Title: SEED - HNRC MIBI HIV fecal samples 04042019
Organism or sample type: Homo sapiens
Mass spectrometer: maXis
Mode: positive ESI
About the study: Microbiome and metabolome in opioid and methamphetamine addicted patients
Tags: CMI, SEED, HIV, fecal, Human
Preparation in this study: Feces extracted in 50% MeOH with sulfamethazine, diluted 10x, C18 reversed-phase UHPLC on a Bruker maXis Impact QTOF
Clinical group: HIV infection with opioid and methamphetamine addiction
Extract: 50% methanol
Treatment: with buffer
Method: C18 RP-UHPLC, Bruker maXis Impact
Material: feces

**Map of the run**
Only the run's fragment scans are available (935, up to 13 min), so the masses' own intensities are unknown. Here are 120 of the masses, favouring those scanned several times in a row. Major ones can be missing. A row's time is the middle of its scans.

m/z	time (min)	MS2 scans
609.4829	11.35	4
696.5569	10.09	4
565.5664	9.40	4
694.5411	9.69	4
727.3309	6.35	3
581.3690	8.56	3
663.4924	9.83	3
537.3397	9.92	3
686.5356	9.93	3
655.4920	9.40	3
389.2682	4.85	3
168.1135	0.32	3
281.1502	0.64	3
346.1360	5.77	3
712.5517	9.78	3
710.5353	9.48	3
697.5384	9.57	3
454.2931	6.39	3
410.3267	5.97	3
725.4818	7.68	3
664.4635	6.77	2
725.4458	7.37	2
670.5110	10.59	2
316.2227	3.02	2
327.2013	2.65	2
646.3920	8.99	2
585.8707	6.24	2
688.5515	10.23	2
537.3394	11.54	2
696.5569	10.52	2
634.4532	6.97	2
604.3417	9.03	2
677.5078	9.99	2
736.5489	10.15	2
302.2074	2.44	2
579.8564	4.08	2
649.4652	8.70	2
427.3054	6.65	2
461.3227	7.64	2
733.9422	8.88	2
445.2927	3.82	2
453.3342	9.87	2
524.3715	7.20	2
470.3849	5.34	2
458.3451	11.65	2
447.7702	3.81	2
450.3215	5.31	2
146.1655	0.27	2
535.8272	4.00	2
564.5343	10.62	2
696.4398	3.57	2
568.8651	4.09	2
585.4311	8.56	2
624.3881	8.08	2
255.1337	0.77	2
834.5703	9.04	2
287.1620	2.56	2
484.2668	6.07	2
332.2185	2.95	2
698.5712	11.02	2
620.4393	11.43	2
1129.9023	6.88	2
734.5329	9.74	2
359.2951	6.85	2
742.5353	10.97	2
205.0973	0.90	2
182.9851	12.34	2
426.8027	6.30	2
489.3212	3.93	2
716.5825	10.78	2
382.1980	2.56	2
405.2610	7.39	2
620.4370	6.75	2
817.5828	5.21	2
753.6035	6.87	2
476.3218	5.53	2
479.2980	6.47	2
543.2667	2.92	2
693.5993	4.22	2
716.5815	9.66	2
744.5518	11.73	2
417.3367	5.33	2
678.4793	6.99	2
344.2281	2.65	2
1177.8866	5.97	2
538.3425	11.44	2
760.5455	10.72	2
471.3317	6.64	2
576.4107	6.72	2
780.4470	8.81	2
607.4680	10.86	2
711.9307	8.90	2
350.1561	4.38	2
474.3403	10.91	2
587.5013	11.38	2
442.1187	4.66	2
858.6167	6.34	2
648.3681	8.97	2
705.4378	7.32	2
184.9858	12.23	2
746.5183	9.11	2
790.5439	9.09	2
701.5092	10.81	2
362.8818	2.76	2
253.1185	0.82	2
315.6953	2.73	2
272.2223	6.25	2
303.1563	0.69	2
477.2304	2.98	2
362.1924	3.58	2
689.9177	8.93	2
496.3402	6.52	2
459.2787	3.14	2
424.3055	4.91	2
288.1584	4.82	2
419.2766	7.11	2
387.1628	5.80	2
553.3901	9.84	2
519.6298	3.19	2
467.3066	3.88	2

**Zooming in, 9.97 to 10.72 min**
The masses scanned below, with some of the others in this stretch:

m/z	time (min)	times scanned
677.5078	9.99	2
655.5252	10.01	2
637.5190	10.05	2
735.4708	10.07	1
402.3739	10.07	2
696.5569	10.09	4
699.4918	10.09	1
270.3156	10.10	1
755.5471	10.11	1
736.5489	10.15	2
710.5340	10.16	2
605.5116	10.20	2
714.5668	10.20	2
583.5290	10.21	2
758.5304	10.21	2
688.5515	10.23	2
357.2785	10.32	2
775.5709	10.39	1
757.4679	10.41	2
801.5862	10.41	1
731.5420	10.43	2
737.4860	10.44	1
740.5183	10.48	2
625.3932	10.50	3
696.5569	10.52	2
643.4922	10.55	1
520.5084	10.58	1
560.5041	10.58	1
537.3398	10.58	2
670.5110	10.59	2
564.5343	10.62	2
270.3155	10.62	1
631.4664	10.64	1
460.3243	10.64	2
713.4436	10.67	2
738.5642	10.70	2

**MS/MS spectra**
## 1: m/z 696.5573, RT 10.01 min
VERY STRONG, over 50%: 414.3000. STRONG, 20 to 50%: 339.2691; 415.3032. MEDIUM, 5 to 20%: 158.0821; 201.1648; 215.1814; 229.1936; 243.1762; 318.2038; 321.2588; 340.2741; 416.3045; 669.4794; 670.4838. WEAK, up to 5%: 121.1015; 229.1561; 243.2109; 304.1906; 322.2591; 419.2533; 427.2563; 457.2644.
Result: Tentative composition C44H74NO5+.
Assigned peaks: 121.1015 C9H13+; 158.0821 C7H12NO3+; 201.1648 C15H21+; 243.2109 C18H27+; 304.1906 C18H26NO3+; 321.2588 C24H33+; 322.2591 C16H36NO5+; 339.2691 C24H35O+; 414.3000 C26H40NO3+

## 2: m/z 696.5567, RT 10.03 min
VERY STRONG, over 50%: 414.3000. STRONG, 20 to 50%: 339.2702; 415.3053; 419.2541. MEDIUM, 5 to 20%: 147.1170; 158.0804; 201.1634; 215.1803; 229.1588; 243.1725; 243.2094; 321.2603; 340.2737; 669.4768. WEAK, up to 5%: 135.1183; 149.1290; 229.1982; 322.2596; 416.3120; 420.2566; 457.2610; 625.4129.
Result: Tentative composition C44H74NO5+. Another ion of the same compound would help confirm this.
Assigned peaks: 147.1170 C11H15+; 158.0804 C7H12NO3+; 201.1634 C15H21+; 215.1803 C16H23+; 229.1588 C16H21O+; 414.3000 C26H40NO3+

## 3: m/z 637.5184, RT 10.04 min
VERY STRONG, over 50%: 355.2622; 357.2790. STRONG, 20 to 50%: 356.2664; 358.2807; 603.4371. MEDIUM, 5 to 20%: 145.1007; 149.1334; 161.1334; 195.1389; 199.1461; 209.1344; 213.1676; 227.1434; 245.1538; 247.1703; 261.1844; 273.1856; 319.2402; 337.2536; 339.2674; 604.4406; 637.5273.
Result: Composition C42H69O4+; not identified further.

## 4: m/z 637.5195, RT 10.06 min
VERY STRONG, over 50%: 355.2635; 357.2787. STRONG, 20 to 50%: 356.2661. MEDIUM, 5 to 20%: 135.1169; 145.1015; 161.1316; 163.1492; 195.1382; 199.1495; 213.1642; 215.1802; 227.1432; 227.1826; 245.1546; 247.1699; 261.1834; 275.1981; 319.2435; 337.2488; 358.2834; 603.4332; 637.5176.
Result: [M+H-H2O]+ of C42H70O5; probably CCCCCC=CCC=CCCCCCCCC(=O)OC1CCC2(C)C(CCC3C2CC(O)C2(C)C(C(C)CCC(=O)O)CCC32)C1 or a near isomer. Class: Steroids and steroid derivatives.
Assigned peaks: 135.1169 C10H15+; 145.1015 C11H13+; 163.1492 C12H19+; 195.1382 C12H19O2+; 213.1642 C16H21+; 215.1802 C16H23+; 227.1432 C16H19O+; 245.1546 C16H21O2+; 247.1699 C16H23O2+; 319.2435 C24H31+; 355.2635 C24H35O2+; 357.2787 C24H37O2+; 637.5176 C42H69O4+ precursor
Candidates for C42H70O5 [M+H-H2O]+, with the chance of each: CCCCCC=CCC=CCCCCCCCC(=O)OC1CCC2(C)C(CCC3C2CC(O)C2(C)C(C(C)CCC(=O)O)CCC32)C1 (0.34); CCCCCC=CCC=CCCCCCCCC(=O)OC1CCC2(C)C(C1)CC(O)C1C2CCC2(C)C(C(C)CCC(=O)O)CCC12 (in silico) (0.07); none of these (0.59)

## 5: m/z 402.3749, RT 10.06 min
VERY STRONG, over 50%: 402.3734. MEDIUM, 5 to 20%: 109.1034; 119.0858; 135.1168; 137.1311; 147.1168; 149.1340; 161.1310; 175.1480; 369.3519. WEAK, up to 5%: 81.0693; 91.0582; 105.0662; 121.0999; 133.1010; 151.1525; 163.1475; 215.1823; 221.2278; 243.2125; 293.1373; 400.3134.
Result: Composition C27H48NO+; not identified further. This scan alone may not settle the call.

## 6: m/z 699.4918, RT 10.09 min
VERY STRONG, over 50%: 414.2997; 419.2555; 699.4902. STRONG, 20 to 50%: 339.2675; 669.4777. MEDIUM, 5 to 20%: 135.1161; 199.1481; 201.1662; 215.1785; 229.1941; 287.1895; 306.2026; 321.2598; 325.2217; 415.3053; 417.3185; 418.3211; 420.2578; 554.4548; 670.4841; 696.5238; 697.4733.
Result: No annotation.

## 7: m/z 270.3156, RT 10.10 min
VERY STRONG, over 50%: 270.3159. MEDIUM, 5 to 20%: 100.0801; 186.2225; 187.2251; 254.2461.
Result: Composition C18H40N+; not identified further.

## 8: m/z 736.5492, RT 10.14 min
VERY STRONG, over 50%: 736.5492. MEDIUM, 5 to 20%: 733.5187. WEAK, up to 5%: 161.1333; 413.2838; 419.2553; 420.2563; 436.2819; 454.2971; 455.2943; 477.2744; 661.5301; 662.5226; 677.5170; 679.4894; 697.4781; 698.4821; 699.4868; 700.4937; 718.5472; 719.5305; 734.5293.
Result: Ion C44H75NNaO6+, likely [M+Na]+ of C44H75NO6; structure open.

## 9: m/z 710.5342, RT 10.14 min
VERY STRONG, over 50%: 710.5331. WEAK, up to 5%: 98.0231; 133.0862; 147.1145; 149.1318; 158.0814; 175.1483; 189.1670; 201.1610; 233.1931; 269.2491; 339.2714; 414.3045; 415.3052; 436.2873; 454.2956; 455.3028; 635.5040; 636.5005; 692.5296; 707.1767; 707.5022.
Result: Tentative composition C44H72NO6+. This scan alone may not settle the call.

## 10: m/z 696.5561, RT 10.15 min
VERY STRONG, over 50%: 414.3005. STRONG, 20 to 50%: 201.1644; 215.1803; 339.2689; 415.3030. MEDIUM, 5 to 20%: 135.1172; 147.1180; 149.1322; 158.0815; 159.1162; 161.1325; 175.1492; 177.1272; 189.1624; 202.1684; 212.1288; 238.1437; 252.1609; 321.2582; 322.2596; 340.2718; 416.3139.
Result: Tentative composition C44H74NO5+.
Assigned peaks: 135.1172 C10H15+; 147.1180 C11H15+; 149.1322 C11H17+; 158.0815 C7H12NO3+; 159.1162 C12H15+; 161.1325 C12H17+; 175.1492 C13H19+; 177.1272 C12H17O+; 201.1644 C15H21+; 212.1288 C11H18NO3+; 215.1803 C16H23+; 238.1437 C13H20NO3+; 321.2582 C24H33+; 339.2689 C24H35O+; 414.3005 C26H40NO3+

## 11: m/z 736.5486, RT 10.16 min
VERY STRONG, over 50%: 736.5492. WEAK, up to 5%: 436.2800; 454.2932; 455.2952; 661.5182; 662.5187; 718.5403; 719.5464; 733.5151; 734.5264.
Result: Ion C44H75NNaO6+, likely [M+Na]+ of C44H75NO6; structure open. Class: Steroids and steroid derivatives.
Assigned peaks: 454.2932 C26H41NNaO4+; 661.5182 C42H70NaO4+ loss of C2H5NO2; 718.5403 C44H73NNaO5+ loss of H2O; 719.5464 C44H74NNaO5+•; 736.5492 C44H75NNaO6+ precursor
Candidates for C44H75NO6 [M+Na]+, with the chance of each: CCCCCCCCC=CCCCCCCCC(=O)OC1CCC2(C)C(CCC3C2CC(O)C2(C)C(C(C)CCC(=O)NCC(=O)O)CCC32)C1 (in silico) (0.07); CCCCCCCCC=CCCCCCCCC(=O)OC1CCC2(C)C(C1)CC(O)C1C2CCC2(C)C(C(C)CCC(=O)NCC(=O)O)CCC12 (in silico) (0.05); CCCCCCCCC=CCCCCCCCC(=O)OC1CC2CC(O)CCC2(C)C2CCC3(C)C(C(C)CCC(=O)NCC(=O)O)CCC3C12 (in silico) (0.03); none of these (0.85)

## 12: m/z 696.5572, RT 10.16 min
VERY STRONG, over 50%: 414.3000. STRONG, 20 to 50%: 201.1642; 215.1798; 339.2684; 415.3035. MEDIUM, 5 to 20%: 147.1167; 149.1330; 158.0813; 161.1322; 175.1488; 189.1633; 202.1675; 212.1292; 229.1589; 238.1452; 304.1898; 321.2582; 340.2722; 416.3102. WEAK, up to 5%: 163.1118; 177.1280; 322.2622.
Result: Tentative composition C44H74NO5+.
Assigned peaks: 147.1167 C11H15+; 149.1330 C11H17+; 158.0813 C7H12NO3+; 161.1322 C12H17+; 163.1118 C11H15O+; 175.1488 C13H19+; 177.1280 C12H17O+; 189.1633 C14H21+; 201.1642 C15H21+; 212.1292 C11H18NO3+; 215.1798 C16H23+; 229.1589 C16H21O+; 321.2582 C24H33+; 339.2684 C24H35O+; 414.3000 C26H40NO3+

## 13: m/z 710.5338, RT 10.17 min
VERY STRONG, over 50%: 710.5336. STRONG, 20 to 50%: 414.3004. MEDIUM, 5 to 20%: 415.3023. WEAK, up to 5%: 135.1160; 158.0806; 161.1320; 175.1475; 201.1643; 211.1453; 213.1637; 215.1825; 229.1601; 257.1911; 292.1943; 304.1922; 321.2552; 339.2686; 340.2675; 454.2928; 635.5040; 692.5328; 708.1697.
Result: Ion C42H73NNaO6+, likely [M+Na]+ of C42H73NO6; structure open. Class: Steroids and steroid derivatives. Another ion of the same compound would help confirm this.
Assigned peaks: 158.0806 C7H12NO3+; 161.1320 C12H17+; 175.1475 C13H19+; 201.1643 C15H21+; 213.1637 C16H21+; 257.1911 C18H25O+; 304.1922 C18H26NO3+; 339.2686 C24H35O+; 414.3004 C26H40NO3+; 454.2928 C26H41NNaO4+; 710.5336 C42H73NNaO6+ precursor

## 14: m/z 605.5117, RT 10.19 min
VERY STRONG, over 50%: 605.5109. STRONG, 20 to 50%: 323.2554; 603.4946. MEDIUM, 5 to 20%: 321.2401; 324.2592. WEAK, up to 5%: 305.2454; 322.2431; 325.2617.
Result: Ion C36H70NaO5+, likely [M+Na]+ of C36H70O5; structure open. Another ion of the same compound would help confirm this.
Assigned peaks: 321.2401 C18H34NaO3+; 323.2554 C18H36NaO3+; 605.5109 C36H70NaO5+ precursor

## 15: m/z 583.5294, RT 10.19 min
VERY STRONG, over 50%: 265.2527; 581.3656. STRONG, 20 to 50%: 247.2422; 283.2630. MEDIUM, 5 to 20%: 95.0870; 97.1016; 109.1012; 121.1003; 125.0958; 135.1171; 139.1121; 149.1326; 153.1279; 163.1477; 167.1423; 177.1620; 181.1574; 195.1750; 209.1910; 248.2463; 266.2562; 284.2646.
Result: Elutes with scan 14, and the two masses fit one molecule, C36H70O5, as [M+Na]+ there and [M+H]+ here. So this ion is probably C36H71O5+.
Assigned peaks: 97.1016 C7H13+; 109.1012 C8H13+; 125.0958 C8H13O+; 135.1171 C10H15+; 139.1121 C9H15O+; 149.1326 C11H17+; 153.1279 C10H17O+; 163.1477 C12H19+; 195.1750 C13H23O+; 209.1910 C14H25O+; 247.2422 C18H31+; 265.2527 C18H33O+; 283.2630 C18H35O2+

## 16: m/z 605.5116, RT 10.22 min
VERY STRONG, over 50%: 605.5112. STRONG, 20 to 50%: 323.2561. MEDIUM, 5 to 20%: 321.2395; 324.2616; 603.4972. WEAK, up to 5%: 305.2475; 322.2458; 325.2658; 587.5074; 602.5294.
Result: Ion C36H70NaO5+, likely [M+Na]+ of C36H70O5; structure open. Another ion of the same compound would help confirm this.
Assigned peaks: 321.2395 C18H34NaO3+; 323.2561 C18H36NaO3+; 605.5112 C36H70NaO5+ precursor

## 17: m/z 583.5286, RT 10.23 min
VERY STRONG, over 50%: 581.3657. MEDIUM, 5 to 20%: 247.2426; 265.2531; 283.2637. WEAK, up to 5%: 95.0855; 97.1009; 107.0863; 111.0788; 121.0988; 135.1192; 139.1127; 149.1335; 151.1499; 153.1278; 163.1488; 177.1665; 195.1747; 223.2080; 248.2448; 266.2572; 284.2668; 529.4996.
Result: Appears at about the same time as scan 14, and the two masses fit one molecule, C36H70O5, as [M+Na]+ there and [M+H]+ here. So this ion is probably C36H71O5+.

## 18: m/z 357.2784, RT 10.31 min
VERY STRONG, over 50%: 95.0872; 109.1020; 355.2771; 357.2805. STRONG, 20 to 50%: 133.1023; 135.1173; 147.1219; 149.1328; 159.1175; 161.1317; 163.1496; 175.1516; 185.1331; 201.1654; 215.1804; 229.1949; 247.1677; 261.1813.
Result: Composition C24H37O2+; not identified further.

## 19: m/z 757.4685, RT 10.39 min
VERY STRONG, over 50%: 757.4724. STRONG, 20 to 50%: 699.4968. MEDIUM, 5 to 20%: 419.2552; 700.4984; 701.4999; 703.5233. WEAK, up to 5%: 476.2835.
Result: Tentative composition C38H70NaO13+. Another ion of the same compound would help confirm this.

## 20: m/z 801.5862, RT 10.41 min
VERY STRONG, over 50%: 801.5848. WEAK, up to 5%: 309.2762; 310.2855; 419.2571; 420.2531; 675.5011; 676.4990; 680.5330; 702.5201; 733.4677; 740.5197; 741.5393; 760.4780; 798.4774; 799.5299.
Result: Tentative composition C46H82NaO9+. Another ion of the same compound would help confirm this.

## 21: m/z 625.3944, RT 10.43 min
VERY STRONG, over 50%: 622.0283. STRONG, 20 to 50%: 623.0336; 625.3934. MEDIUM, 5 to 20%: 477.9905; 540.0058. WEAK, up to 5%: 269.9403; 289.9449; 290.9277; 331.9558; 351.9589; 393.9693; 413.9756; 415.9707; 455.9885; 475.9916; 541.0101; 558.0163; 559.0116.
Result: Tentative composition C32H58NaO10+. Another ion of the same compound would help confirm this. Much of the strong signal is not assigned to this ion.

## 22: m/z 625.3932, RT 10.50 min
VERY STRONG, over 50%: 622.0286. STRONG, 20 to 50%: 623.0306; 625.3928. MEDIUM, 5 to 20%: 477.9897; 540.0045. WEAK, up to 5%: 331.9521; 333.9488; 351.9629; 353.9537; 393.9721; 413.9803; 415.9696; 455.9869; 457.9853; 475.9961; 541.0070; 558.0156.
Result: Composition C32H58NaO10+; not identified further. Another ion of the same compound would help confirm this. Much of the strong signal is not assigned to this ion.

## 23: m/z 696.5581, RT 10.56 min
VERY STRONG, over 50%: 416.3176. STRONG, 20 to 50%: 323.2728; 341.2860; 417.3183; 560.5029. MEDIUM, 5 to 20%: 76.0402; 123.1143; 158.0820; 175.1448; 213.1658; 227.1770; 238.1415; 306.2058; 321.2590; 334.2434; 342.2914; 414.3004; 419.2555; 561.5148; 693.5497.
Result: Ion C44H74NO5+, likely [M+H]+ of C44H73NO5; structure open. Class: Steroids and steroid derivatives. This scan alone may not settle the call.
Assigned peaks: 76.0402 C2H6NO2+; 158.0820 C7H12NO3+; 306.2058 C18H28NO3+; 321.2590 C24H33+; 323.2728 C24H35+; 414.3004 C26H40NO3+; 416.3176 C26H42NO3+; 560.5029 C36H66NO3+
Candidates for C44H73NO5 [M+H]+, with the chance of each: CCCCCC=CCC=CCCCCCCCC(=O)OC1CCC2(C)C(CCC3C2CCC2(C)C(C(C)CCC(=O)NCC(=O)O)CCC32)C1 (0.36); none of these (0.64)

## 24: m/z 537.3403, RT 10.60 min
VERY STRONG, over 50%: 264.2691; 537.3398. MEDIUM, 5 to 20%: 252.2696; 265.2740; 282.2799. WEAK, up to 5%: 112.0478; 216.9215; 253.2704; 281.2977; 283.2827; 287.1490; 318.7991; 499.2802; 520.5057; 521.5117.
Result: Tentative composition C28H50NaO8+. Another ion of the same compound would help confirm this.

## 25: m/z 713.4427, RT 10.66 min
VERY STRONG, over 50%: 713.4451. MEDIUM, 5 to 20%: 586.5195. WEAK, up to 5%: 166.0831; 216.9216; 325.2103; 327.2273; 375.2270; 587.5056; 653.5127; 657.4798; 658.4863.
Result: Tentative composition C36H66NaO12+. Another ion of the same compound would help confirm this.

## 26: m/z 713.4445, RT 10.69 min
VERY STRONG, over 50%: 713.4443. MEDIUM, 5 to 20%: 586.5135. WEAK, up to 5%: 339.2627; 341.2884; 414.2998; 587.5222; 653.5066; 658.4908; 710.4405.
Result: Tentative composition C36H66NaO12+. Another ion of the same compound would help confirm this.

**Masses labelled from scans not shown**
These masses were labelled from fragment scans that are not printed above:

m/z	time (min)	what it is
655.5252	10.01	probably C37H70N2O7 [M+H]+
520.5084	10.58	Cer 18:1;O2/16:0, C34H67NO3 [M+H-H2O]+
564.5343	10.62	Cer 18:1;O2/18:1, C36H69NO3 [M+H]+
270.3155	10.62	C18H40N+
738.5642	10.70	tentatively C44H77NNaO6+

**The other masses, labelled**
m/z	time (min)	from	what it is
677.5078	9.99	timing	probably [M+Na]+ of the molecule that gives 655.5252 (C37H70N2O7)
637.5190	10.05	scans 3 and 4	likely CCCCCC=CCC=CCCCCCCCC(=O)OC1CCC2(C)C(CCC3C2CC(O)C2(C)C(C(C)CCC(=O)O)CCC32)C1 or an isomer, C42H70O5 [M+H-H2O]+
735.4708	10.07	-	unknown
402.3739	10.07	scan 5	probably C27H48NO+
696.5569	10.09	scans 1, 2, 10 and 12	tentatively C44H74NO5+
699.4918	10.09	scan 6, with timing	probably [M+2Na-H]+ of the molecule that gives 655.5252 (C37H70N2O7)
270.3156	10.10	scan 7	probably C18H40N+
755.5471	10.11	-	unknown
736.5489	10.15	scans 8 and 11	probably C44H75NO6 [M+Na]+
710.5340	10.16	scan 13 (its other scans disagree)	probably C42H73NO6 [M+Na]+
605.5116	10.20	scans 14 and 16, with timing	probably [M+Na]+ of the molecule that gives 583.5290 (C36H70O5)
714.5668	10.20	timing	probably [M+H]+ of the molecule that gives 736.5489 (C44H75NO6)
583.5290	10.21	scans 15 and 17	probably C36H70O5 [M+H]+ (the spectrum may be mixed)
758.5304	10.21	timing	probably [M+2Na-H]+ of the molecule that gives 736.5489 (C44H75NO6)
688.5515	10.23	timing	probably [M+H]+ of the molecule that gives 710.5340 (C42H73NO6)
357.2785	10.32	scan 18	probably C24H37O2+
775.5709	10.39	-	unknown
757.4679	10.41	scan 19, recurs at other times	tentatively C38H70NaO13+ (perhaps background, or a peak's tail)
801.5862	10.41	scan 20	tentatively C46H82NaO9+
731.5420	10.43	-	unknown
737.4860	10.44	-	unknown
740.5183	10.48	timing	probably [M+2Na-H]+ of the molecule that gives 696.5569 (C44H73NO5)
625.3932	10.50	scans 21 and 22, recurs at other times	tentatively C32H58NaO10+ (the spectrum may be mixed) (perhaps background, or a peak's tail)
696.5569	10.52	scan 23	probably C44H73NO5 [M+H]+
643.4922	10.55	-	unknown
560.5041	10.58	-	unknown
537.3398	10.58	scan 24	tentatively C28H50NaO8+
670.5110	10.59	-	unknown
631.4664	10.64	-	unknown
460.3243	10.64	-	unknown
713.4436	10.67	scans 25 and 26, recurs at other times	tentatively C36H66NaO12+ (perhaps background, or a peak's tail)

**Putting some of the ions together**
- At 10.01 min, 3 masses probably come from one molecule, C37H70N2O7: 655.5252 [M+H]+, 677.5078 [M+Na]+ and 699.4918 [M+2Na-H]+.
- At 10.15 min, 3 masses probably come from one molecule, C44H75NO6: 736.5489 [M+Na]+, 714.5668 [M+H]+ and 758.5304 [M+2Na-H]+.
- At 10.16 min, 2 masses probably come from one molecule, C42H73NO6: 710.5340 [M+Na]+ and 688.5515 [M+H]+.
- At 10.21 min, 2 masses probably come from one molecule, C36H70O5: 583.5290 [M+H]+ and 605.5116 [M+Na]+.
- At 10.52 min, 2 masses probably come from one molecule, C44H73NO5: 696.5569 [M+H]+ and 740.5183 [M+2Na-H]+.